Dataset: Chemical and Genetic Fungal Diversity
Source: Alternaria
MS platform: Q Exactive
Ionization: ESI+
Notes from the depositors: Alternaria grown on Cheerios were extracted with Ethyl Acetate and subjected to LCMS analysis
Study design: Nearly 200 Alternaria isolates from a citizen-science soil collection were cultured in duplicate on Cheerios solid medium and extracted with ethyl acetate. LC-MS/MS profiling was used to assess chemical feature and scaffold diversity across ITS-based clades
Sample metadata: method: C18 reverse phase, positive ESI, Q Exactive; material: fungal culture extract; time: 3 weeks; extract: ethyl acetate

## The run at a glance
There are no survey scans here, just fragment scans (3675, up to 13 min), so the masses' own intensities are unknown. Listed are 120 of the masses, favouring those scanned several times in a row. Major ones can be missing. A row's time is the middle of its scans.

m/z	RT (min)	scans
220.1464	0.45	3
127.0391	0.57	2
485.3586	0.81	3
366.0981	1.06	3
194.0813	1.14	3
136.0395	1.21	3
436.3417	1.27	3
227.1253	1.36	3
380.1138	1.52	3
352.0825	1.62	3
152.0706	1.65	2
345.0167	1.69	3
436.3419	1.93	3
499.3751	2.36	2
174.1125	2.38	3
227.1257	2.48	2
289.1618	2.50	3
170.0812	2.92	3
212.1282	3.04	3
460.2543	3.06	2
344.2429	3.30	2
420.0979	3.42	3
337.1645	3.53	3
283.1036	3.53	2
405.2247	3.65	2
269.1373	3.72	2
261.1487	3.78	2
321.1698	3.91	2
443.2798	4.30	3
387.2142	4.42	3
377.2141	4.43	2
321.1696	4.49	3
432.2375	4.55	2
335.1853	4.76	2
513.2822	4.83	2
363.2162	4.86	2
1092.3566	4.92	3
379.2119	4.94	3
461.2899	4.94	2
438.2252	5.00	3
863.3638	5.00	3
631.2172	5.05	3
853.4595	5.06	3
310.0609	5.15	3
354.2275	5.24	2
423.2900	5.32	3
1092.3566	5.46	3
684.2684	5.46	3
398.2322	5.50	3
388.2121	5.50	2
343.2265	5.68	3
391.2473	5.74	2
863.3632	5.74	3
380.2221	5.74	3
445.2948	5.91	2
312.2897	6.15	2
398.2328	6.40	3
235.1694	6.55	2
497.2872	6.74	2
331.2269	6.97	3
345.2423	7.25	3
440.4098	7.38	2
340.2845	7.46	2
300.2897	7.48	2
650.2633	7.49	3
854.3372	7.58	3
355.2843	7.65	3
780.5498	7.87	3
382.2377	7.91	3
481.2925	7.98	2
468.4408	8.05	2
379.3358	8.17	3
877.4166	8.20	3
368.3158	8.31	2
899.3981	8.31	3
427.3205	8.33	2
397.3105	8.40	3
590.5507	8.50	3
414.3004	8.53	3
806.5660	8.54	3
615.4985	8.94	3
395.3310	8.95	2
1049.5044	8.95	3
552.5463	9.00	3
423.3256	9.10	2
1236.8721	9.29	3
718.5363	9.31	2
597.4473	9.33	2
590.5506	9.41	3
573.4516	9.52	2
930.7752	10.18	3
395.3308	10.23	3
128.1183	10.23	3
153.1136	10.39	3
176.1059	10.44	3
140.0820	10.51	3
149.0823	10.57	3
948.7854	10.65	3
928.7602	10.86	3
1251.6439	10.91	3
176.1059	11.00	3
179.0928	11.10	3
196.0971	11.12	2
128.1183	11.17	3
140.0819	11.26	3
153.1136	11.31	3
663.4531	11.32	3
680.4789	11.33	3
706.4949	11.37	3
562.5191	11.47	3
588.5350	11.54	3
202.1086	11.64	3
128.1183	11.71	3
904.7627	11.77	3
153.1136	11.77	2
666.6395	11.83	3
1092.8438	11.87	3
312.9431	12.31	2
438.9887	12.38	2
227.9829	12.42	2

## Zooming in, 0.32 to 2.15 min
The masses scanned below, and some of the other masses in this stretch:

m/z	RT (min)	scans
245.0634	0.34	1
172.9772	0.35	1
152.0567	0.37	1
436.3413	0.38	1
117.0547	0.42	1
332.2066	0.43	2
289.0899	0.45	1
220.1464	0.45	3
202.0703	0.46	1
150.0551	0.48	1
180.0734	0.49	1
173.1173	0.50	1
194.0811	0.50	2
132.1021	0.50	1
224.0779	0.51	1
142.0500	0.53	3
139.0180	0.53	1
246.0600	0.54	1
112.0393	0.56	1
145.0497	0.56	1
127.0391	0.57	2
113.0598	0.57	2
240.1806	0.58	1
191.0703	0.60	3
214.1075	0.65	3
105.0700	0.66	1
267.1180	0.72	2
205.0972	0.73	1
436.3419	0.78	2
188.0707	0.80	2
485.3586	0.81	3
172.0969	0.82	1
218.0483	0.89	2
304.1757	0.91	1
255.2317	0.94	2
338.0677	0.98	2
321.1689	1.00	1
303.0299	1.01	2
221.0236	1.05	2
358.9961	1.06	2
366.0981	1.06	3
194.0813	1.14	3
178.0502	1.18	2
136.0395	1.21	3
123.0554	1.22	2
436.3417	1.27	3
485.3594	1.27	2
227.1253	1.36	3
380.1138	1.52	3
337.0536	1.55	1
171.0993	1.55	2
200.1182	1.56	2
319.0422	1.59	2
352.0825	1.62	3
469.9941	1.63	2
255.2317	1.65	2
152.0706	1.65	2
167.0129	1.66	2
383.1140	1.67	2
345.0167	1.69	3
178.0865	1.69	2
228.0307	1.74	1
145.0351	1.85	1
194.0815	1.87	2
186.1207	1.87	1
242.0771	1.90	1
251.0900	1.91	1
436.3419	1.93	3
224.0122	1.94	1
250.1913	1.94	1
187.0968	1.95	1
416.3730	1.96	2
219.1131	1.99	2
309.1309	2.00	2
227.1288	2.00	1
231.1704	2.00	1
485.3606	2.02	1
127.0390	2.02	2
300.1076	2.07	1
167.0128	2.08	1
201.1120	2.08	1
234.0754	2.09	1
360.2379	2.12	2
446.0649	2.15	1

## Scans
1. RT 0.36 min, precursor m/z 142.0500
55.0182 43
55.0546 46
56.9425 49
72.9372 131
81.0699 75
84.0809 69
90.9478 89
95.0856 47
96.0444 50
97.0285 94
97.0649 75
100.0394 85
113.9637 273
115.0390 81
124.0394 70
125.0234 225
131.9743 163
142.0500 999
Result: Mass differences fit NH3 to 125.0234, HCN to 115.0390, C2H2O to 100.0394, CH3NO to 97.0285. The ion is C6H8NO3+. A better scan would help confirm this.

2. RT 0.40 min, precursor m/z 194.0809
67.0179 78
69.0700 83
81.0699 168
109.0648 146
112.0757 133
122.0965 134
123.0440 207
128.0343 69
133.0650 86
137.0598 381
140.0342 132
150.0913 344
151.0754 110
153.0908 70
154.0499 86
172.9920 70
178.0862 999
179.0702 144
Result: Mass differences fit HNCO to 151.0754, CO2 to 150.0913. The ion is C10H12NO3+.

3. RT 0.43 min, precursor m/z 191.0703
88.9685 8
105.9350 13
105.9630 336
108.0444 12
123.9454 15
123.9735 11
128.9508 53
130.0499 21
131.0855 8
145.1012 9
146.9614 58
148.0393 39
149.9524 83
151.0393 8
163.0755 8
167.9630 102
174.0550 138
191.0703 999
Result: Best ion formula, uncertain: C11H11O3+. A better scan would help confirm this.

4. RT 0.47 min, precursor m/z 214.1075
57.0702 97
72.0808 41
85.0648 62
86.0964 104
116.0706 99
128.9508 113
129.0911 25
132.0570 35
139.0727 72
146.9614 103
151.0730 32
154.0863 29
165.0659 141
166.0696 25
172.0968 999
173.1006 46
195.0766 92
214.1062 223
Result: Mass differences fit C2H2O to 172.0968. Assigned ions: 172.0968 C8H14NO3+, 116.0706 C5H10NO2+, 86.0964 C5H12N+, 85.0648 C5H9O+, 72.0808 C4H10N+, 57.0702 C4H9+. Ion C10H16NO4+, likely [M+H]+ of C10H15NO4; structure open.

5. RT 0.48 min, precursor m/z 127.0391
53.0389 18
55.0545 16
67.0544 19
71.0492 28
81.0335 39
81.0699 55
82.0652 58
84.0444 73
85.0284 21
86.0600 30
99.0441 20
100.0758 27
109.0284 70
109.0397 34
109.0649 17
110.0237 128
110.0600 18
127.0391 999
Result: Mass differences fit H2O to 109.0284, CO to 99.0441, C2H2O to 85.0284, CH2O2 to 81.0335. The ion is C6H7O3+.

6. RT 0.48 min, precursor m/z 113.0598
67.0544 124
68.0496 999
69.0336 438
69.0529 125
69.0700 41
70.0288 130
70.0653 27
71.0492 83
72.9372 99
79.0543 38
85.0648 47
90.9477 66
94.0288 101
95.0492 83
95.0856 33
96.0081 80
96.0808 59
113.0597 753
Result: Mass differences fit CH2O2 to 67.0544. The ion is C6H9O2+.

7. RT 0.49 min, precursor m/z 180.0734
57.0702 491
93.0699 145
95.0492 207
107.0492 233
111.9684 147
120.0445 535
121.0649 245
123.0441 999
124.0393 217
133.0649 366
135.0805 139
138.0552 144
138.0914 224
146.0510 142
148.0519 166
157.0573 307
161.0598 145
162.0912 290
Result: Best ion formula, uncertain: C10H11O3+. The selected precursor is its M+1 isotope peak.

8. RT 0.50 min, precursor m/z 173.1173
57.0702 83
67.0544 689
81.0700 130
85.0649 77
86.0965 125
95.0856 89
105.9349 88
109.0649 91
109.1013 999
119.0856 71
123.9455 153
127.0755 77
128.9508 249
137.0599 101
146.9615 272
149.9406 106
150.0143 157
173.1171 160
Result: Mass differences fit CH2O2 + H2O to 109.1013. By mass alone: 109.1013 C8H13+, 95.0856 C7H11+, 81.0700 C6H9+, 67.0544 C5H7+, 57.0702 C4H9+. Formula: undetermined. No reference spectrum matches.

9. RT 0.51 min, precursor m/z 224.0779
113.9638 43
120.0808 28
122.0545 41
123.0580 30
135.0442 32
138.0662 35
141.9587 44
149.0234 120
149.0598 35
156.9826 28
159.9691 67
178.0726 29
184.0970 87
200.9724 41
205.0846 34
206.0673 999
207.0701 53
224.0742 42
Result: Mass differences fit H2O to 206.0673. Ion C8H10N5O3+, likely [M+H]+ of C8H9N5O3; structure open.

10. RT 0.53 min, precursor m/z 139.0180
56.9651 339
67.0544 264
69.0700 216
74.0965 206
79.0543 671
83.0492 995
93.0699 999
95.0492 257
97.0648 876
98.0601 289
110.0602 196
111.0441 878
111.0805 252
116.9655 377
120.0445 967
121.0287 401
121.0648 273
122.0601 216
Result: Formula: undetermined. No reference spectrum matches.

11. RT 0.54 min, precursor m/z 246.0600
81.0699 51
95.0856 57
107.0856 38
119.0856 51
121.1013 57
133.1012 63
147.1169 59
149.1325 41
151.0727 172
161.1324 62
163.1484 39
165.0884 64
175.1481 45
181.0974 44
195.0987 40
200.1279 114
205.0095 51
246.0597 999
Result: Elutes with scan 9, and the two masses fit one molecule, C8H9N5O3, as [M+H]+ there and [M+Na]+ here. So this ion is probably C8H9N5NaO3+.

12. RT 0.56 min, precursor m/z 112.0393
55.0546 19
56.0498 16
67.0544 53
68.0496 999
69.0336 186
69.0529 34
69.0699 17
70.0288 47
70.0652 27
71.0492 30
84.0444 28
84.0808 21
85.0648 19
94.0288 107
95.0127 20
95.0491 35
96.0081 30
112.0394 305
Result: Assigned ions: 94.0288 C5H4NO+, 69.0336 C4H5O+, 68.0496 C4H6N+. Ion C5H6NO2+, likely [M+H]+ of C5H5NO2; structure open.
Candidates for C5H5NO2 [M+H]+, with the chance of each:
- OC(O)=C1C=CN=C1 (in silico), p=7%
- Pyrrole-2-carboxylic acid, O=C(O)c1ccc[nH]1, p=5%
- 6-methylidene-3H-1,3-oxazin-2-one, C=C1C=CNC(=O)O1, p=3%
- 2H-oxazepin-7-one, O=C1C=CC=CNO1, p=3%
- something else, p=82%

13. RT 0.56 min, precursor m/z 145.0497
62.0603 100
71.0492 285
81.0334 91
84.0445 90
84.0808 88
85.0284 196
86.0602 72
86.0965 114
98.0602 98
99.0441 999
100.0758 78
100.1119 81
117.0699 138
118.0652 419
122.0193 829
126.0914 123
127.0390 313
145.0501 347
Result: Mass differences fit H2O to 127.0390, CH2O2 to 99.0441, C2H4O2 to 85.0284, C2H2O3 to 71.0492. By mass alone: 127.0390 C6H7O3+, 99.0441 C5H7O2+, 85.0284 C4H5O2+, 81.0334 C5H5O+, 71.0492 C4H7O+. Formula: undetermined. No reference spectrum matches.

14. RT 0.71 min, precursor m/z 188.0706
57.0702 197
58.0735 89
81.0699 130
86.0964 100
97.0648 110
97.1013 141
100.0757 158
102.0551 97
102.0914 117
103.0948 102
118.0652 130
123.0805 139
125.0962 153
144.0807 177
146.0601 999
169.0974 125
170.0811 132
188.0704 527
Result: Mass differences fit C2H2O to 146.0601, CO2 to 144.0807. The ion is C11H10NO2+.

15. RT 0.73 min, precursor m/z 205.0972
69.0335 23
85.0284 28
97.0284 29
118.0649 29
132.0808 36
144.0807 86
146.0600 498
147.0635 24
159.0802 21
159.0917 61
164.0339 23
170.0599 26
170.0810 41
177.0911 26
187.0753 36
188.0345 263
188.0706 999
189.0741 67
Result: Assigned product ions: 188.0706 C11H10NO2+, 159.0917 C10H11N2+, 146.0600 C9H8NO+, 144.0807 C10H10N+. Level 3: C11H12N2O2 | [M+H]+ | Tryptophan or isomer | NC(Cc1c[nH]c2ccccc12)C(=O)O The isomer O=C(O)CNCc1c[nH]c2ccccc12 fits about as well. Compound class: Organoheterocyclic compounds > Indoles and derivatives.

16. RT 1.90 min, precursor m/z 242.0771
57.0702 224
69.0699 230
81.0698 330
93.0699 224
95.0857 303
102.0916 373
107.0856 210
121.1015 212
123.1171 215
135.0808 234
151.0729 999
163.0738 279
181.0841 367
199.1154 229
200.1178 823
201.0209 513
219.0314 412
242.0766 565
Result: By mass alone: 102.0916 C5H12NO+, 95.0857 C7H11+, 81.0698 C6H9+, 69.0699 C5H9+, 57.0702 C4H9+. Formula: undetermined. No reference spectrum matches.

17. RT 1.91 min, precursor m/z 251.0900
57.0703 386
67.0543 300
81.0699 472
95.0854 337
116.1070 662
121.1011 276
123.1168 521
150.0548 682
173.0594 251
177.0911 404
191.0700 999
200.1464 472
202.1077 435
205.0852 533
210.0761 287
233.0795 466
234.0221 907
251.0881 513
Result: Mass differences fit H2O to 233.0795, CH2O2 to 205.0852, C2H4O2 to 191.0700. Best ion formula, uncertain: C11H16NaO5+. A better scan would help confirm this.

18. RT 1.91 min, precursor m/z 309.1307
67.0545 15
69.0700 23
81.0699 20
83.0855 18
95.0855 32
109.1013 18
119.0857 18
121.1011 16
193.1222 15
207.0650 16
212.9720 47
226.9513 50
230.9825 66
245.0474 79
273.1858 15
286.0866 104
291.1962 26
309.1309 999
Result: The ion is C14H22NaO6+. A better scan would help confirm this.

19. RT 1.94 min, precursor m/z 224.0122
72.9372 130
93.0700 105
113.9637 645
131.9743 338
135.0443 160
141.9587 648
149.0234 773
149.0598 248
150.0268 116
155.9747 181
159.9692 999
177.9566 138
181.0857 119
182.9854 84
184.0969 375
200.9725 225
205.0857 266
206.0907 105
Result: Reads as iron adduct ion (FeC7H10N3O2+).

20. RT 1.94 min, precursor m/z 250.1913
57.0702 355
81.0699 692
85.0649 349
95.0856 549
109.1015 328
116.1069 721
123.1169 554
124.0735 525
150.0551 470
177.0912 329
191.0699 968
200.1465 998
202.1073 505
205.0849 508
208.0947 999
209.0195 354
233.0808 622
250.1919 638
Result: By mass alone: 123.1169 C9H15+, 116.1069 C6H14NO+, 95.0856 C7H11+, 81.0699 C6H9+, 57.0702 C4H9+. Formula: undetermined. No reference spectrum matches.

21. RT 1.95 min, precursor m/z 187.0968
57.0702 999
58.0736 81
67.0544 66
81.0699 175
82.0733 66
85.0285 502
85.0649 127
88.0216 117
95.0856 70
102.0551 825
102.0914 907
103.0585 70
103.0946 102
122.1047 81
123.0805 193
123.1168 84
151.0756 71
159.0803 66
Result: Mass differences fit CH2O2 + H2O to 123.0805. Peaks explained: 151.0756 C9H11O2+, 123.0805 C8H11O+, 85.0649 C5H9O+, 85.0285 C4H5O2+, 81.0699 C6H9+, 57.0702 C4H9+. Best ion formula, uncertain: C9H15O4+.

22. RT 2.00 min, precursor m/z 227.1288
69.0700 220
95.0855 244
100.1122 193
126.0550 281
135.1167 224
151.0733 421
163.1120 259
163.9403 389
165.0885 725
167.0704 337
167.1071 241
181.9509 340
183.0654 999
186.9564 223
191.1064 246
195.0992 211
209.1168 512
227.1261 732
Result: Mass differences fit C2H4O2 to 167.1071, CH2O2 + H2O to 163.1120, C5H8O4 to 95.0855. By mass alone: 167.1071 C10H15O2+, 163.1120 C11H15O+, 135.1167 C10H15+, 95.0855 C7H11+, 69.0700 C5H9+. Formula: undetermined. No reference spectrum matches.

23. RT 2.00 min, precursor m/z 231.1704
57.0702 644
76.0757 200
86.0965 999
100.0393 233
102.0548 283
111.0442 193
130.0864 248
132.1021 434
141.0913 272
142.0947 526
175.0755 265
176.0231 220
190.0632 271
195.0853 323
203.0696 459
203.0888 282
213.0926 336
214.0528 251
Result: Assigned product ions: 141.0913 C8H13O2+, 132.1021 C6H14NO2+, 130.0864 C6H12NO2+, 102.0548 C4H8NO2+, 86.0965 C5H12N+, 57.0702 C4H9+. Best ion formula, uncertain: C11H23N2O3+.
Candidates for C11H22N2O3 [M+H]+, with the chance of each:
- 2-(5-aminopentanoylamino)-4-methylpentanoic acid, CC(C)CC(NC(=O)CCCCN)C(=O)O, p=14%
- 4-methyl-2-(2-methylpropylcarbamoylamino)pentanoic acid, CC(C)CNC(=O)NC(CC(C)C)C(=O)O, p=4%
- 2-(butylcarbamoylamino)hexanoic acid, CCCCNC(=O)NC(CCCC)C(=O)O, p=3%
- something else, p=79%

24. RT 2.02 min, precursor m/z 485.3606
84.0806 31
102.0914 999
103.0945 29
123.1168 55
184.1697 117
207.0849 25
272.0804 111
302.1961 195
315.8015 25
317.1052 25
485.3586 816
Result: Assigned ions: 302.1961 C15H28NO5+, 184.1697 C11H22NO+, 102.0914 C5H12NO+. Likely CC1(C)CC(OC(=O)CCC(=O)OC2CC(C)(C)N(CCO)C(C)(C)C2)CC(C)(C)N1CCO (C26H48N2O6, [M+H]+). Likely class: Piperidines.
Candidates for C26H48N2O6 [M+H]+, with the chance of each:
- CC1(C)CC(OC(=O)CCC(=O)OC2CC(C)(C)N(CCO)C(C)(C)C2)CC(C)(C)N1CCO, p=71%
- CCON1C(C)(C)CC(OC(=O)CCC(=O)OC2CC(C)(C)N(OCC)C(C)(C)C2)CC1(C)C, p=4%
- something else, p=25%

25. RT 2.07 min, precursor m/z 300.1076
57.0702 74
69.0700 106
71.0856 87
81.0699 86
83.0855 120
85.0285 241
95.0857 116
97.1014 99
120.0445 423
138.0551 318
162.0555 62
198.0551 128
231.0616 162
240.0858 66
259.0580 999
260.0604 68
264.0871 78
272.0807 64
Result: Mass differences fit C6H10O5 to 138.0551, C6H12O6 to 120.0445. Ion C13H18NO7+, likely [M+H]+ of C13H17NO7; structure open.
Candidates for C13H17NO7 [M+H]+, with the chance of each:
- O=C(O)c1ccccc1NC1OC(CO)C(O)C(O)C1O, p=13%
- anthraniloyl-O-glucose, Nc1ccccc1C(=O)OC1OC(CO)C(O)C(O)C1O, p=13%
- something else, p=74%

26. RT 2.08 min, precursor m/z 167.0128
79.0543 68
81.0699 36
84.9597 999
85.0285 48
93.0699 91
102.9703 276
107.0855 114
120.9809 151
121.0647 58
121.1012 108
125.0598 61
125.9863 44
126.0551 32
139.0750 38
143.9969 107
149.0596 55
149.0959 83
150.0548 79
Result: Reads as calcium adduct ion (CaC5H7N2O2+). A better scan would help confirm this.

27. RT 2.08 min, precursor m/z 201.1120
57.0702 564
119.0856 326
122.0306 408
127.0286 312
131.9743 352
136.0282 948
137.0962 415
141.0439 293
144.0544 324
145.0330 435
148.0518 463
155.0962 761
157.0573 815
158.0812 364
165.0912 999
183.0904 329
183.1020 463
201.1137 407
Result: Mass differences fit H2O to 183.1020, 2 H2O to 165.0912, CH2O2 + H2O to 137.0962. Peaks explained: 183.1020 C10H15O3+, 165.0912 C10H13O2+, 137.0962 C9H13O+, 57.0702 C4H9+. Ion C10H17O4+, likely [M+H]+ of C10H16O4; structure open.

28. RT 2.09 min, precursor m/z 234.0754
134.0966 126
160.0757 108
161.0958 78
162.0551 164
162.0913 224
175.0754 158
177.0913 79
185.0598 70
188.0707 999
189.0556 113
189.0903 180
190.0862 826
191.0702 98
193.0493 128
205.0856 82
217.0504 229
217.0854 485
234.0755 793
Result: Mass differences fit CO2 to 190.0862, CH2O2 to 188.0707, C2H2O3 to 160.0757. Best ion formula, uncertain: C12H12NO4+. A better scan would help confirm this.

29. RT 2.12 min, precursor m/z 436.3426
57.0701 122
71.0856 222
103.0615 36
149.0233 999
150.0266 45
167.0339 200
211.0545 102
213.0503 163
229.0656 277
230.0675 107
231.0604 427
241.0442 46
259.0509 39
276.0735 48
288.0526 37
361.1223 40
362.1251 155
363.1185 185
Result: [M+NH4]+ of C26H42O4; a weak lead is Diisononyl phthalate, CC(C)CCCCCCOC(=O)c1ccccc1C(=O)OCCCCCCC(C)C or something close to it. Likely class: Benzene and substituted derivatives.
Candidates for C26H42O4 [M+NH4]+, with the chance of each:
- Diisononyl phthalate, CC(C)CCCCCCOC(=O)c1ccccc1C(=O)OCCCCCCC(C)C, p=35%
- Dinonyl phthalate, CCCCCCCCCOC(=O)c1ccccc1C(=O)OCCCCCCCCC, p=5%
- Octyl decyl phthalate, CCCCCCCCCCOC(=O)c1ccccc1C(=O)OCCCCCCCC, p=4%
- something else, p=56%

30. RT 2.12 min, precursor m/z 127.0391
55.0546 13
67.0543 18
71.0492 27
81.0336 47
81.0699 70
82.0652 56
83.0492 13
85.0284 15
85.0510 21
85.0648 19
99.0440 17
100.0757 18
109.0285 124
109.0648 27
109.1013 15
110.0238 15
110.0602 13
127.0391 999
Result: Mass differences fit H2O to 109.0285, CO to 99.0440, C2H2O to 85.0284, CH2O2 to 81.0336. By mass alone: 109.0285 C6H5O2+, 99.0440 C5H7O2+, 81.0336 C5H5O+, 71.0492 C4H7O+, 67.0543 C5H7+. Formula: undetermined. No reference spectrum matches.

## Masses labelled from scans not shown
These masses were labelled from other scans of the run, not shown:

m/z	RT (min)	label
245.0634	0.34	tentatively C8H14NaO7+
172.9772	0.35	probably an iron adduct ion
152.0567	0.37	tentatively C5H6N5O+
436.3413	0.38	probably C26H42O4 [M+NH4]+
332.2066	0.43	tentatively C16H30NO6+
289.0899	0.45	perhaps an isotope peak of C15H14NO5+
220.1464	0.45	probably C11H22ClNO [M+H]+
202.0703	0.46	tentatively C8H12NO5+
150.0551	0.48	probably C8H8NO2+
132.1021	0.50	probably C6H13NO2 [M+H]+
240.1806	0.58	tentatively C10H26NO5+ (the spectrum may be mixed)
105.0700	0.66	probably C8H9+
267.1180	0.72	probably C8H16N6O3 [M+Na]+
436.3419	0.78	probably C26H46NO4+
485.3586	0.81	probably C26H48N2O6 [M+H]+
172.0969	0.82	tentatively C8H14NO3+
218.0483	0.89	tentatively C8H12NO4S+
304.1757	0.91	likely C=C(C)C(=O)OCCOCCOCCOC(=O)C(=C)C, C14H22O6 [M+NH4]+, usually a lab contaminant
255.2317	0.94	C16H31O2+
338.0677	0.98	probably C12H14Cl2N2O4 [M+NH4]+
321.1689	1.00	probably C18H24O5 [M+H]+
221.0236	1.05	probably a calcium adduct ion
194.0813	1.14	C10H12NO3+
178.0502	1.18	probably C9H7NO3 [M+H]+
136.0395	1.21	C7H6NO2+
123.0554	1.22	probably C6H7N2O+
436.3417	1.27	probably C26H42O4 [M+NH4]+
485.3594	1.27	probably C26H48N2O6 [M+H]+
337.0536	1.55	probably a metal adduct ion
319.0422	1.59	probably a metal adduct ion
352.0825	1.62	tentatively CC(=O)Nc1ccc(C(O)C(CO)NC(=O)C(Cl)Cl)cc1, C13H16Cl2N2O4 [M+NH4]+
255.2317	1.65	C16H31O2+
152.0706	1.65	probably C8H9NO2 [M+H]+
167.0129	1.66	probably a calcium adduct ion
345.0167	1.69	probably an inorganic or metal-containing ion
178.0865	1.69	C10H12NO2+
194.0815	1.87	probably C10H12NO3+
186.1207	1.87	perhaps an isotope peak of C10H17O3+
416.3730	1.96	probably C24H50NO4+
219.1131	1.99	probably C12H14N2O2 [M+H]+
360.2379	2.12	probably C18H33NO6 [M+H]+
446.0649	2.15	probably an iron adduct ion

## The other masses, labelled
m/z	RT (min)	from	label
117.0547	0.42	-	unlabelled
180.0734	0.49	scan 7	perhaps an isotope peak of C10H11O3+
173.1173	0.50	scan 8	unlabelled
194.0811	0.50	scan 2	C10H12NO3+
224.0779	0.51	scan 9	probably C8H9N5O3 [M+H]+
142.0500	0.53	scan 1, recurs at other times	probably C6H8NO3+ (perhaps background, or a peak's tail)
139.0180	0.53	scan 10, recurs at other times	unlabelled (perhaps background, or a peak's tail)
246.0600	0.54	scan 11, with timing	probably [M+Na]+ of the molecule that gives 224.0779 (C8H9N5O3)
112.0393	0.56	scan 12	probably C5H5NO2 [M+H]+
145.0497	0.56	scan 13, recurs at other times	unlabelled (perhaps background, or a peak's tail)
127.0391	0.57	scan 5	probably C6H7O3+
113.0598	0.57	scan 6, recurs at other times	probably C6H9O2+ (perhaps background, or a peak's tail)
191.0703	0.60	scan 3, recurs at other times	tentatively C11H11O3+ (perhaps background, or a peak's tail)
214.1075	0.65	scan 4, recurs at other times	probably C10H15NO4 [M+H]+ (perhaps background, or a peak's tail)
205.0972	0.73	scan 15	tentatively Tryptophan or an isomer, C11H12N2O2 [M+H]+
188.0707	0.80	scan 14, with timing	probably [M+H-NH3]+ of the molecule that gives 205.0972 (tentatively Tryptophan or an isomer)
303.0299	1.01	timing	probably [M+H-H2O]+ of the molecule that gives 338.0677 (C12H14Cl2N2O4)
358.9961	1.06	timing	probably [M+K]+ of the molecule that gives 338.0677 (C12H14Cl2N2O4)
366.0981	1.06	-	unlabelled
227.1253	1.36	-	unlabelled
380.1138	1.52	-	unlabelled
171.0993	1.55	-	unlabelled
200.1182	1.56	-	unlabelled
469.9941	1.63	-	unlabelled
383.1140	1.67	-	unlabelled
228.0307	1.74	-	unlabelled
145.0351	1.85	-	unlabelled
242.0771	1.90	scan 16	unlabelled
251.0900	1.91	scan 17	tentatively C11H16NaO5+
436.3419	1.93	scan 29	tentatively Diisononyl phthalate or an isomer, C26H42O4 [M+NH4]+, usually a lab contaminant
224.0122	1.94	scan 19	probably an iron adduct ion
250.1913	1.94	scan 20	unlabelled
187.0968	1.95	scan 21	tentatively C9H15O4+
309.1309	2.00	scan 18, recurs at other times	probably C14H22NaO6+ (perhaps background, or a peak's tail)
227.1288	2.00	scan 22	unlabelled
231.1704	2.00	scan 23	tentatively C11H23N2O3+
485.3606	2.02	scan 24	likely CC1(C)CC(OC(=O)CCC(=O)OC2CC(C)(C)N(CCO)C(C)(C)C2)CC(C)(C)N1CCO, C26H48N2O6 [M+H]+, usually a lab contaminant
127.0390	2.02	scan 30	unlabelled
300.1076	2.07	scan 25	probably C13H17NO7 [M+H]+
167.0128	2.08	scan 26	probably a calcium adduct ion
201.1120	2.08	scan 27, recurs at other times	probably C10H16O4 [M+H]+ (perhaps background, or a peak's tail)
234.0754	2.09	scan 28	tentatively C12H12NO4+

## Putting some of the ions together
- At 0.51 min, 2 masses probably come from one molecule, C8H9N5O3: 224.0779 [M+H]+ and 246.0600 [M+Na]+.
- At 0.73 min, 2 masses probably come from one molecule, tentatively Tryptophan or an isomer (C11H12N2O2): 205.0972 [M+H]+ and 188.0707 [M+H-NH3]+.
- At 0.98 min, 3 masses probably come from one molecule, C12H14Cl2N2O4: 338.0677 [M+NH4]+, 358.9961 [M+K]+ and 303.0299 [M+H-H2O]+.